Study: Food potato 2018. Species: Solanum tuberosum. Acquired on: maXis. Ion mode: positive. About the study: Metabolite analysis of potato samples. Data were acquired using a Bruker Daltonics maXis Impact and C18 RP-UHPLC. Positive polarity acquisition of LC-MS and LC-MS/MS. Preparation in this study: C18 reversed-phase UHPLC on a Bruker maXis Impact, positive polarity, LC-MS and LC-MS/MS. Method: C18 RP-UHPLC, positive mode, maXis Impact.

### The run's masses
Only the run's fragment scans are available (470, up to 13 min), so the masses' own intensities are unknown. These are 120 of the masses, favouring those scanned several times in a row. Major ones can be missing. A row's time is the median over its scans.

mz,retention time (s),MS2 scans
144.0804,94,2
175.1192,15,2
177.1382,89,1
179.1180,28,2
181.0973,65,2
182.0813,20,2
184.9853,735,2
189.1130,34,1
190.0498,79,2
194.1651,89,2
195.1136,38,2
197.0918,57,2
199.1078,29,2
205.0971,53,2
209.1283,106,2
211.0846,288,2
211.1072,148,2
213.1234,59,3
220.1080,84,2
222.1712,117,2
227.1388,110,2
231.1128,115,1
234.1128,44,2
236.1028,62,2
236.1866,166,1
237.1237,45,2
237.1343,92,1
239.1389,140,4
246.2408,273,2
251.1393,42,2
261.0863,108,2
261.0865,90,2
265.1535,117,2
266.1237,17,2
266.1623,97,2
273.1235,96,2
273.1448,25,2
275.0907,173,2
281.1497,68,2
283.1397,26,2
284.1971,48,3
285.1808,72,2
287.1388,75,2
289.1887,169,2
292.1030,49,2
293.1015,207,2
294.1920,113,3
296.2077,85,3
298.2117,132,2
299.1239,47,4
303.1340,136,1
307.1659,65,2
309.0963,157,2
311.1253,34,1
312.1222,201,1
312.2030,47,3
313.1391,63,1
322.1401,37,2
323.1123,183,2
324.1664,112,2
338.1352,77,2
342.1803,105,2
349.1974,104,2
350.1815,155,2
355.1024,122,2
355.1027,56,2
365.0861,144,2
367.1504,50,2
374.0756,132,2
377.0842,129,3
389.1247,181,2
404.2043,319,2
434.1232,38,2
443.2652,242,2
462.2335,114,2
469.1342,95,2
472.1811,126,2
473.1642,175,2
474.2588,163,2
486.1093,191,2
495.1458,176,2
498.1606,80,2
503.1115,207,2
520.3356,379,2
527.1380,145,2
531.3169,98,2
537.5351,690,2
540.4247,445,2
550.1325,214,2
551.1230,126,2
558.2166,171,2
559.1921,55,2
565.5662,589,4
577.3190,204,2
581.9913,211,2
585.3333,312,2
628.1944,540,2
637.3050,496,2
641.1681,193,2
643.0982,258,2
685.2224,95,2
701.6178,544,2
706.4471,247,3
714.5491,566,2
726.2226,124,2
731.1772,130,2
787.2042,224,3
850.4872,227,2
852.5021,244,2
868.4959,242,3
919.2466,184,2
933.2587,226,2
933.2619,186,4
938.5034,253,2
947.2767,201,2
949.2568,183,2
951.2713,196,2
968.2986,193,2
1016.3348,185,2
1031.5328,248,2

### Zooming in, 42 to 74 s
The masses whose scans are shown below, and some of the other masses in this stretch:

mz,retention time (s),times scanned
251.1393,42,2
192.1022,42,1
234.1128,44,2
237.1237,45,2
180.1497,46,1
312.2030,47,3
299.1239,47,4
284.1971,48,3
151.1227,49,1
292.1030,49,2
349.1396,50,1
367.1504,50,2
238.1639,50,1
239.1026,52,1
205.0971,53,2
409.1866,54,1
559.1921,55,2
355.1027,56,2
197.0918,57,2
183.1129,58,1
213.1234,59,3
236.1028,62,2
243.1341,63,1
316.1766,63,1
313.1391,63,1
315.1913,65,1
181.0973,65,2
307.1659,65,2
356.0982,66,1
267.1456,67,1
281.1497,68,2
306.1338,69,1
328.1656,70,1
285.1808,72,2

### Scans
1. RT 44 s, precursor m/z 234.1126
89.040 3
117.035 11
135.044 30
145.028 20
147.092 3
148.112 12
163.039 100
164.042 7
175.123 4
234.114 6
Tentative composition C13H16NO3+. Estimated probability 0.69. Class: Cinnamic acids and derivatives.
Peak formulas, by exact mass: 234.114 = precursor; 163.039 = C9H7O3+; 148.112 = C10H14N+; 145.028 = C9H5O2+; 135.044 = C8H7O2+
Chance of each structure: 3-(3,4-dihydroxyphenyl)-1-pyrrolidin-1-ylprop-2-en-1-one, O=C(C=Cc1ccc(O)c(O)c1)N1CCCC1 as [M+H]+ (14%); CC(C)(O)CNC(=O)C=Cc1ccc(O)c(O)c1 as [M+H-H2O]+ (in silico) (6%); other (80%)

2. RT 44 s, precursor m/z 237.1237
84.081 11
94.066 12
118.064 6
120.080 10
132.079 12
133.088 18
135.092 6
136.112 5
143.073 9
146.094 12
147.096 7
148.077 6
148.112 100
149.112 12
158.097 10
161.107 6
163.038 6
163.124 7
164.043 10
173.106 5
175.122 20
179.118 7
C12H17N2O3+; most likely C12H16N2O3 as [M+H]+. No structure assigned. Estimated probability 0.80.
Peak formulas, by exact mass: 179.118 = C10H15N2O+; 175.122 = C11H15N2+; 173.106 = C11H13N2+; 163.038 = C9H7O3+; 161.107 = C10H13N2+; 158.097 = C11H12N+; 148.112 = C10H14N+; 136.112 = C9H14N+; 135.092 = C8H11N2+; 132.079 = C9H10N+; 120.080 = C8H10N+; 118.064 = C8H8N+; 94.066 = C6H8N+; 84.081 = C5H10N+

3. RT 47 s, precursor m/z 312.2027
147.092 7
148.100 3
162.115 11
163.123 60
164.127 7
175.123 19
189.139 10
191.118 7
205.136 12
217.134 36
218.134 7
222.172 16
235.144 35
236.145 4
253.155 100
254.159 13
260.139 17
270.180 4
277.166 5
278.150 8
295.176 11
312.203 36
Tentative composition C14H26N5O3+. Estimated probability 0.59.
Peak formulas, by exact mass: 312.203 = precursor; 295.176 = C14H23N4O3+; 277.166 = C14H21N4O2+; 253.155 = C13H21N2O3+; 235.144 = C13H19N2O2+; 222.172 = C11H20N5+; 217.134 = C13H17N2O+; 191.118 = C11H15N2O+; 189.139 = C12H17N2+; 175.123 = C11H15N2+; 163.123 = C10H15N2+; 162.115 = C10H14N2+•; 147.092 = C9H11N2+

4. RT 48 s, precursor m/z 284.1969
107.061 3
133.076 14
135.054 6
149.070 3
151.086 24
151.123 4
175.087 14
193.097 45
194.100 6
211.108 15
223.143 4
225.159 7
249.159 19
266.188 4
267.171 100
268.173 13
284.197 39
The ion is C14H26N3O3+. Estimated probability 0.93.
Peak formulas, by exact mass: 284.197 = precursor; 267.171 = C14H23N2O3+; 249.159 = C14H21N2O2+; 225.159 = C12H21N2O2+; 211.108 = C10H15N2O3+; 151.123 = C9H15N2+; 151.086 = C8H11N2O+; 135.054 = C7H7N2O+; 133.076 = C8H9N2+

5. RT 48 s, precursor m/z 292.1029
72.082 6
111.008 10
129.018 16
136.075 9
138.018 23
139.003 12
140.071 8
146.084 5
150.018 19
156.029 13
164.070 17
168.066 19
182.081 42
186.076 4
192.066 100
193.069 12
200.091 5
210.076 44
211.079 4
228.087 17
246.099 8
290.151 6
The ion is C11H18NO8+. Estimated probability 1.00. Class: Carboxylic acids and derivatives.
Peak formulas, by exact mass: 228.087 = C10H14NO5+; 210.076 = C10H12NO4+; 200.091 = C9H14NO4+; 192.066 = C10H10NO3+; 186.076 = C8H12NO4+; 182.081 = C9H12NO3+; 168.066 = C8H10NO3+; 164.070 = C9H10NO2+; 156.029 = C6H6NO4+; 150.018 = C7H4NO3+; 140.071 = C7H10NO2+; 138.018 = C6H4NO3+; 136.075 = C8H10NO+; 129.018 = C5H5O4+; 111.008 = C5H3O3+

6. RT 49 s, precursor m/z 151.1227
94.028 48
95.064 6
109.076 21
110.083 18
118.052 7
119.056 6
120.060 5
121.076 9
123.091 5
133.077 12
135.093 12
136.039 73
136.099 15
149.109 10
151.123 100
C9H15N2+; most likely C9H14N2 as [M+H]+. No structure assigned.

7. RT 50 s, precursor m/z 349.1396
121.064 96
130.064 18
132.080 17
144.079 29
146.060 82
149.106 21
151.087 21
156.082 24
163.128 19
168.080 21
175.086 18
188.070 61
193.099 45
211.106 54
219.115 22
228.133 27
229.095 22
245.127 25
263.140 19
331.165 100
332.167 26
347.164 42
C17H21N2O6+; most likely C17H20N2O6 as [M+H]+. No structure assigned. Estimated probability 0.81.
Peak formulas, by exact mass: 263.140 = C14H19N2O3+; 245.127 = C14H17N2O2+; 229.095 = C13H13N2O2+; 211.106 = C10H15N2O3+; 188.070 = C11H10NO2+; 175.086 = C10H11N2O+; 168.080 = C12H10N+; 156.082 = C11H10N+; 151.087 = C8H11N2O+; 146.060 = C9H8NO+; 132.080 = C9H10N+; 130.064 = C9H8N+; 121.064 = C8H9O+
Chance of each structure for C17H20N2O6 [M+H]+: O=C(O)CCCC(NC(Cc1c[nH]c2ccccc12)C(=O)O)C(=O)O (26%); CC(=O)OC(C)C(NC(Cc1c[nH]c2ccccc12)C(=O)O)C(=O)O (6%); CC(O)(CC(=O)O)CC(=O)NC(Cc1c[nH]c2ccccc12)C(=O)O (5%); other (63%)

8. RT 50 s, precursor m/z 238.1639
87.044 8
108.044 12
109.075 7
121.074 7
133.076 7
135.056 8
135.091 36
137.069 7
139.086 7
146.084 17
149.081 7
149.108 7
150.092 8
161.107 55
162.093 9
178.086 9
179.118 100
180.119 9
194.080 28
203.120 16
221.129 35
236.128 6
By mass alone: 109.075 C6H9N2+.

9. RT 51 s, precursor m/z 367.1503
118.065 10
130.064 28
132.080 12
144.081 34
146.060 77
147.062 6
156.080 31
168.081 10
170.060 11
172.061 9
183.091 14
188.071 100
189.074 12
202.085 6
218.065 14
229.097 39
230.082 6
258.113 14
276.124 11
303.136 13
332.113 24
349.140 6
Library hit: 1-beta-D-Glucopyranosyl-L-tryptophan; C17H22N2O7; [M+H]+; NC(Cc1cn(C2OC(CO)C(O)C(O)C2O)c2ccccc12)C(=O)O.
Peak formulas, by exact mass: 332.113 = C17H18NO6+; 276.124 = C15H18NO4+; 258.113 = C15H16NO3+; 230.082 = C13H12NO3+; 229.097 = C13H13N2O2+; 218.065 = C8H12NO6+; 202.085 = C12H12NO2+; 188.071 = C11H10NO2+; 183.091 = C12H11N2+; 172.061 = C7H10NO4+; 170.060 = C11H8NO+; 168.081 = C12H10N+; 156.080 = C11H10N+; 146.060 = C9H8NO+; 144.081 = C10H10N+; 132.080 = C9H10N+; 130.064 = C9H8N+ indolylmethyl (quinolinium); 118.065 = C8H8N+

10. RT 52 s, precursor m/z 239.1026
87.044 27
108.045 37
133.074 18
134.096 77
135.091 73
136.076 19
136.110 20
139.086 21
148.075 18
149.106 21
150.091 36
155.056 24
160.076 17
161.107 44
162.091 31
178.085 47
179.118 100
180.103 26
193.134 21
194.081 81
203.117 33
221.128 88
C11H15N2O4+; most likely C11H14N2O4 as [M+H]+. No structure assigned. Estimated probability 0.73.
Peak formulas, by exact mass: 194.081 = C10H12NO3+; 178.085 = C10H12NO2+; 162.091 = C10H12NO+; 161.107 = C10H13N2+; 160.076 = C10H10NO+; 155.056 = C7H9NO3+•; 150.091 = C9H12NO+; 149.106 = C9H13N2+; 148.075 = C9H10NO+; 139.086 = C7H11N2O+; 136.076 = C8H10NO+; 135.091 = C8H11N2+; 134.096 = C9H12N+; 108.045 = C6H6NO+; 87.044 = C4H7O2+

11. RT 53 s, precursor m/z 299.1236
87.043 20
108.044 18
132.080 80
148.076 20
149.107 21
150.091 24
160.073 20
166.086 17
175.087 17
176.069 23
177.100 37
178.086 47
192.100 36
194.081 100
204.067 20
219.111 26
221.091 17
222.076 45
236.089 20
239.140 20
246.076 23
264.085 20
Tentative composition C13H19N2O6+. Estimated probability 0.81.
Peak formulas, by exact mass: 264.085 = C13H14NO5+; 246.076 = C13H12NO4+; 222.076 = C11H12NO4+; 221.091 = C11H13N2O3+; 219.111 = C12H15N2O2+; 204.067 = C11H10NO3+; 194.081 = C10H12NO3+; 192.100 = C11H14NO2+; 178.086 = C10H12NO2+; 176.069 = C10H10NO2+; 175.087 = C10H11N2O+; 166.086 = C9H12NO2+; 150.091 = C9H12NO+; 149.107 = C9H13N2+; 148.076 = C9H10NO+; 132.080 = C9H10N+; 108.044 = C6H6NO+; 87.043 = C4H7O2+

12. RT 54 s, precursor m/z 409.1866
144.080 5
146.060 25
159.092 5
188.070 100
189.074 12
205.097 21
The ion is C22H25N4O4+. Estimated probability 0.99. Class: Indoles and derivatives.
Peak formulas, by exact mass: 205.097 = C11H13N2O2+; 188.070 = C11H10NO2+; 159.092 = C10H11N2+; 146.060 = C9H8NO+; 144.080 = C10H10N+

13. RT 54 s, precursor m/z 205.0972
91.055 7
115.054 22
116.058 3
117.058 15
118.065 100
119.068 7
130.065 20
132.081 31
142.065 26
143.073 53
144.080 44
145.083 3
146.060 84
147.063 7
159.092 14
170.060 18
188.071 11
Tryptophan, C11H12N2O2, [M+H]+, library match (level 2). SMILES C(N)(Cc1c[nH]c2ccccc12)C(=O)O. (Organoheterocyclic compounds / Indoles and derivatives).
Peak formulas, by exact mass: 188.071 = C11H10NO2+; 170.060 = C11H8NO+; 159.092 = C10H11N2+ tryptophan immonium; 146.060 = C9H8NO+; 144.080 = C10H10N+; 143.073 = C10H9N+•; 142.065 = C10H8N+; 132.081 = C9H10N+ from *Cc1c[nH]c2ccccc12; 130.065 = C9H8N+ indolylmethyl (quinolinium); 118.065 = C8H8N+ from *c1c[nH]c2ccccc12; 115.054 = C9H7+; 91.055 = C7H7+

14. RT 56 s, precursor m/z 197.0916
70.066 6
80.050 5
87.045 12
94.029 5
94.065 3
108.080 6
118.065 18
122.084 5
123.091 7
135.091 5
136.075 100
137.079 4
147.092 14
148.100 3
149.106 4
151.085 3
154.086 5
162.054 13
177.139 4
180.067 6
C9H13N2O3+; most likely C9H12N2O3 as [M+H]+. No structure assigned. Estimated probability 0.89.
Peak formulas, by exact mass: 162.054 = C9H8NO2+; 154.086 = C8H12NO2+; 136.075 = C8H10NO+; 135.091 = C8H11N2+; 123.091 = C7H11N2+; 118.065 = C8H8N+; 108.080 = C7H10N+; 94.029 = C5H4NO+; 80.050 = C5H6N+; 70.066 = C4H8N+

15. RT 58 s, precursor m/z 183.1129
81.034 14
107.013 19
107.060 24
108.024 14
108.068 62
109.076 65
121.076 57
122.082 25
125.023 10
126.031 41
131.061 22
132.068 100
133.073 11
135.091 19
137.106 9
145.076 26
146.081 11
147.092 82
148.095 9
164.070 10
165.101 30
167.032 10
C9H15N2O2+; most likely C9H14N2O2 as [M+H]+. No structure assigned. Estimated probability 0.95.
Peak formulas, by exact mass: 165.101 = C9H13N2O+; 147.092 = C9H11N2+; 137.106 = C8H13N2+; 135.091 = C8H11N2+; 132.068 = C8H8N2+•; 131.061 = C8H7N2+; 121.076 = C7H9N2+; 109.076 = C6H9N2+; 108.068 = C6H8N2+•; 107.060 = C6H7N2+; 81.034 = C5H5O+

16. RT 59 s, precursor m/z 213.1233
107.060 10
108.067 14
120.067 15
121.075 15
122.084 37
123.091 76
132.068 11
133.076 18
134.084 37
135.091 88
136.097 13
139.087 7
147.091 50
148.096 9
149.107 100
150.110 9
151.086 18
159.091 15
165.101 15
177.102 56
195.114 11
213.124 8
C10H17N2O3+; most likely C10H16N2O3 as [M+H]+. No structure assigned. Estimated probability 0.98. Class: Diazines.
Peak formulas, by exact mass: 213.124 = precursor; 177.102 = C10H13N2O+; 165.101 = C9H13N2O+; 159.091 = C10H11N2+; 151.086 = C8H11N2O+; 149.107 = C9H13N2+; 147.091 = C9H11N2+; 139.087 = C7H11N2O+; 135.091 = C8H11N2+; 134.084 = C8H10N2+•; 133.076 = C8H9N2+; 132.068 = C8H8N2+•; 123.091 = C7H11N2+; 122.084 = C7H10N2+•; 121.075 = C7H9N2+; 120.067 = C7H8N2+•; 108.067 = C6H8N2+•; 107.060 = C6H7N2+
Chance of each structure for C10H16N2O3 [M+H]+: 4-(5,6-dimethylpyrazin-2-yl)butane-1,2,3-triol, Cc1ncc(CC(O)C(O)CO)nc1C (13%); Cc1cnc(C)c(CC(O)C(O)CO)n1 (in silico) (6%); Cc1cnc(CC(O)C(O)CO)c(C)n1 (in silico) (3%); other (78%)

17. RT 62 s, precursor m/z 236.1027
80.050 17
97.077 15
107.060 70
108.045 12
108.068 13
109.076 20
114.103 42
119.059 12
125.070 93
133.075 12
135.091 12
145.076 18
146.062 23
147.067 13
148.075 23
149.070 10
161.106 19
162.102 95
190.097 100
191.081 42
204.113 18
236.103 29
Tentative composition C11H14N3O3+. Estimated probability 0.62.
Peak formulas, by exact mass: 236.103 = precursor; 191.081 = C10H11N2O2+; 190.097 = C10H12N3O+; 162.102 = C9H12N3+; 161.106 = C10H13N2+; 149.070 = C8H9N2O+; 148.075 = C9H10NO+; 147.067 = C9H9NO+•; 145.076 = C9H9N2+; 135.091 = C8H11N2+; 133.075 = C8H9N2+; 125.070 = C6H9N2O+; 119.059 = C7H7N2+; 109.076 = C6H9N2+; 108.068 = C6H8N2+•; 108.045 = C6H6NO+; 107.060 = C6H7N2+; 97.077 = C5H9N2+; 80.050 = C5H6N+

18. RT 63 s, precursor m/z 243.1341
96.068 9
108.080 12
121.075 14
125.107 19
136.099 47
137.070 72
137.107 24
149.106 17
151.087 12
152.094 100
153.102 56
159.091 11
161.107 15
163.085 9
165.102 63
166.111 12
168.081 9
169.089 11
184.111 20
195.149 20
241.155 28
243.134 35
C11H19N2O4+; most likely C11H18N2O4 as [M+H]+. No structure assigned. Estimated probability 0.98. Class: Diazines.
Peak formulas, by exact mass: 243.134 = precursor; 165.102 = C9H13N2O+; 163.085 = C9H11N2O+; 161.107 = C10H13N2+; 159.091 = C10H11N2+; 153.102 = C8H13N2O+; 152.094 = C8H12N2O+•; 151.087 = C8H11N2O+; 149.106 = C9H13N2+; 137.107 = C8H13N2+; 137.070 = C7H9N2O+; 136.099 = C8H12N2+•; 125.107 = C7H13N2+; 121.075 = C7H9N2+; 108.080 = C7H10N+

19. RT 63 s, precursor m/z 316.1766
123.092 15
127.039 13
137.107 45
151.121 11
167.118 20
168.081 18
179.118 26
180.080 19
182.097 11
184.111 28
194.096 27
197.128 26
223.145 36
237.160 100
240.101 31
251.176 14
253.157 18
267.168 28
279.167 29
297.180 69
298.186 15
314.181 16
By mass alone: 137.107 C8H13N2+, 123.092 C7H11N2+.

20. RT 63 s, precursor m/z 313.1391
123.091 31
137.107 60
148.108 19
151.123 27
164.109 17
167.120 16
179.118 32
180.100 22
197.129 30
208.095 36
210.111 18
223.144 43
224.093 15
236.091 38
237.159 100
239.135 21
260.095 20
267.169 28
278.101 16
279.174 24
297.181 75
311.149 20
C14H21N2O6+; most likely C14H20N2O6 as [M+H]+. No structure assigned. This scan alone may not settle the call. Estimated probability 0.70.
Peak formulas, by exact mass: 278.101 = C14H16NO5+; 236.091 = C12H14NO4+; 224.093 = C11H14NO4+; 223.144 = C12H19N2O2+; 210.111 = C11H16NO3+; 208.095 = C11H14NO3+; 197.129 = C10H17N2O2+; 179.118 = C10H15N2O+; 151.123 = C9H15N2+; 137.107 = C8H13N2+; 123.091 = C7H11N2+

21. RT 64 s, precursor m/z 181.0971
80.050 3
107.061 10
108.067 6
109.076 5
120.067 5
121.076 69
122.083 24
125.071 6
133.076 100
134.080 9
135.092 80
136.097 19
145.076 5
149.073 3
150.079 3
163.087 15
The ion is C9H13N2O2+. Estimated probability 1.00.
Peak formulas, by exact mass: 163.087 = C9H11N2O+; 145.076 = C9H9N2+; 135.092 = C8H11N2+; 133.076 = C8H9N2+; 125.071 = C6H9N2O+; 122.083 = C7H10N2+•; 121.076 = C7H9N2+; 109.076 = C6H9N2+; 107.061 = C6H7N2+

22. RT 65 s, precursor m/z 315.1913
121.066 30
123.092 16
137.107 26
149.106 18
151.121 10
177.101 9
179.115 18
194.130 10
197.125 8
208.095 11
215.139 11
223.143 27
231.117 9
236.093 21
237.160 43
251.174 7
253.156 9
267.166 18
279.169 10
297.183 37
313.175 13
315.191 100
C15H27N2O5+; most likely C15H26N2O5 as [M+H]+. No structure assigned. Estimated probability 0.73.
Peak formulas, by exact mass: 315.191 = precursor; 297.183 = C15H25N2O4+; 279.169 = C15H23N2O3+; 251.174 = C14H23N2O2+; 237.160 = C13H21N2O2+; 223.143 = C12H19N2O2+; 215.139 = C10H19N2O3+; 194.130 = C12H18O2+•; 149.106 = C9H13N2+; 137.107 = C8H13N2+; 123.092 = C7H11N2+; 121.066 = C8H9O+

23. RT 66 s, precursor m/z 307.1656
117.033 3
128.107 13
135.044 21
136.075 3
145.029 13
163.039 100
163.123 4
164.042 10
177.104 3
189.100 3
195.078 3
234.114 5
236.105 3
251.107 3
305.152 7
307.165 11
C16H23N2O4+; most likely C16H22N2O4 as [M+H]+. No structure assigned. Estimated probability 0.96. Class: Cinnamic acids and derivatives.
Peak formulas, by exact mass: 307.165 = precursor; 234.114 = C13H16NO3+; 163.039 = C9H7O3+; 145.029 = C9H5O2+; 135.044 = C8H7O2+; 128.107 = C7H14NO+
Chance of each structure for C16H22N2O4 [M+H]+: CCC(=O)NCCCCNC(=O)C=Cc1ccc(O)c(O)c1 (in silico) (16%); CC(=O)NCCCCCNC(=O)C=Cc1ccc(O)c(O)c1 (in silico) (5%); other (79%)

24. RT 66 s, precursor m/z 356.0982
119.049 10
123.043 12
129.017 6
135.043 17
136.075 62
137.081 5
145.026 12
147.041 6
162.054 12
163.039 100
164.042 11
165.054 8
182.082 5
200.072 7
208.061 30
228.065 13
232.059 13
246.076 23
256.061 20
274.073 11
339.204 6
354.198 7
Likely metal adduct ion. Estimated probability 0.50.

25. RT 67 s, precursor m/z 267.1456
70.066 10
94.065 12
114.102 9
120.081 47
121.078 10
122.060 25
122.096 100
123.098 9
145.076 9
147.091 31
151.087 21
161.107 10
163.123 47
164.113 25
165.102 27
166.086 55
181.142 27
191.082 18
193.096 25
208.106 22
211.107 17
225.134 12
C12H19N4O3+; most likely C12H18N4O3 as [M+H]+. No structure assigned. Estimated probability 0.77.
Peak formulas, by exact mass: 225.134 = C10H17N4O2+; 211.107 = C10H15N2O3+; 193.096 = C10H13N2O2+; 191.082 = C10H11N2O2+; 166.086 = C9H12NO2+; 165.102 = C9H13N2O+; 163.123 = C10H15N2+; 161.107 = C10H13N2+; 151.087 = C8H11N2O+; 147.091 = C9H11N2+; 145.076 = C9H9N2+; 122.096 = C8H12N+; 122.060 = C7H8NO+; 120.081 = C8H10N+; 114.102 = C5H12N3+; 94.065 = C6H8N+; 70.066 = C4H8N+

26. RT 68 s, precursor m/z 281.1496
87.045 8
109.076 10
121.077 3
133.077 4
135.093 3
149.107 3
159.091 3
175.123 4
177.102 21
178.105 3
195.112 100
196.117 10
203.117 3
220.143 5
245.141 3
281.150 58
Tentative composition C14H21N2O4+. Estimated probability 0.65.
Peak formulas, by exact mass: 281.150 = precursor; 195.112 = C10H15N2O2+; 177.102 = C10H13N2O+; 109.076 = C6H9N2+; 87.045 = C4H7O2+

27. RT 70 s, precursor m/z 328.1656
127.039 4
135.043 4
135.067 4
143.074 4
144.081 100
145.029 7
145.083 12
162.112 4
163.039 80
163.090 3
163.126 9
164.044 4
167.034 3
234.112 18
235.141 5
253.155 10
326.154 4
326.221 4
C18H22N3O3+; most likely C18H21N3O3 as [M+H]+. No structure assigned. Estimated probability 0.73.
Peak formulas, by exact mass: 234.112 = C13H16NO3+; 163.039 = C9H7O3+; 145.029 = C9H5O2+; 144.081 = C10H10N+; 135.043 = C8H7O2+

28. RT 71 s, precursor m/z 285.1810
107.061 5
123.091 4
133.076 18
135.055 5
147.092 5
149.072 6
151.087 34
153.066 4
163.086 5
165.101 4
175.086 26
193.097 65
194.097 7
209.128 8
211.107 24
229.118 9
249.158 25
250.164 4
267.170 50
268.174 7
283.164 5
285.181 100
Tentative composition C14H25N2O4+. Estimated probability 0.70.
Peak formulas, by exact mass: 285.181 = precursor; 267.170 = C14H23N2O3+; 249.158 = C14H21N2O2+; 229.118 = C10H17N2O4+; 211.107 = C10H15N2O3+; 209.128 = C11H17N2O2+; 153.066 = C7H9N2O2+; 151.087 = C8H11N2O+; 149.072 = C8H9N2O+; 147.092 = C9H11N2+; 135.055 = C7H7N2O+; 133.076 = C8H9N2+; 123.091 = C7H11N2+

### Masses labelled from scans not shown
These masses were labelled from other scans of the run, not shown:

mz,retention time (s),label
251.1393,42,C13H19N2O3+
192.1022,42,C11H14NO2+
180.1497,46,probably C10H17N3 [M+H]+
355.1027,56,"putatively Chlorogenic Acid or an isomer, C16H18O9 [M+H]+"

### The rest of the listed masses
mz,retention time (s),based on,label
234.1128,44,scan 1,tentatively C13H16NO3+
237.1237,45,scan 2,probably C12H16N2O3 [M+H]+
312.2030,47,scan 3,tentatively C14H26N5O3+
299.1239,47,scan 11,tentatively C13H19N2O6+
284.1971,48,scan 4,C14H26N3O3+
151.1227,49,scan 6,probably C9H14N2 [M+H]+
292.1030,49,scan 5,C11H18NO8+
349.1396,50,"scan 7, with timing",probably [M+H-H2O]+ of the molecule that gives 367.1504 (putatively 1-beta-D-Glucopyranosyl-L-tryptophan)
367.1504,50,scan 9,"putatively 1-beta-D-Glucopyranosyl-L-tryptophan, C17H22N2O7 [M+H]+"
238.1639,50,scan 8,unlabelled
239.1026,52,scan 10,probably C11H14N2O4 [M+H]+
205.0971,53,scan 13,"putatively Tryptophan, C11H12N2O2 [M+H]+"
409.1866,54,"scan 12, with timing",probably [2M+H]+ of the molecule that gives 205.0971 (putatively Tryptophan)
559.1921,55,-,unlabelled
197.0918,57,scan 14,probably C9H12N2O3 [M+H]+
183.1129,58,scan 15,probably C9H14N2O2 [M+H]+
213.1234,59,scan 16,probably C10H16N2O3 [M+H]+
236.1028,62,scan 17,tentatively C11H14N3O3+
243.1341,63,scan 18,probably C11H18N2O4 [M+H]+
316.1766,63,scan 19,unlabelled
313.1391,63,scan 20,probably C14H20N2O6 [M+H]+
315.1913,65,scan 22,probably C15H26N2O5 [M+H]+
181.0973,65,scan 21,C9H13N2O2+
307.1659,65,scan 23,probably C16H22N2O4 [M+H]+
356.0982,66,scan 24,probably a metal adduct ion
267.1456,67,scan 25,probably C12H18N4O3 [M+H]+
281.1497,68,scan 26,tentatively C14H21N2O4+
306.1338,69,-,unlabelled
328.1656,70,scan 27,probably C18H21N3O3 [M+H]+
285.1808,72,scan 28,tentatively C14H25N2O4+

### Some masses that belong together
- At 50 s, 2 masses probably come from one molecule, putatively 1-beta-D-Glucopyranosyl-L-tryptophan (C17H22N2O7): 367.1504 [M+H]+ and 349.1396 [M+H-H2O]+.
- At 53 s, 2 masses probably come from one molecule, putatively Tryptophan (C11H12N2O2): 205.0971 [M+H]+ and 409.1866 [2M+H]+.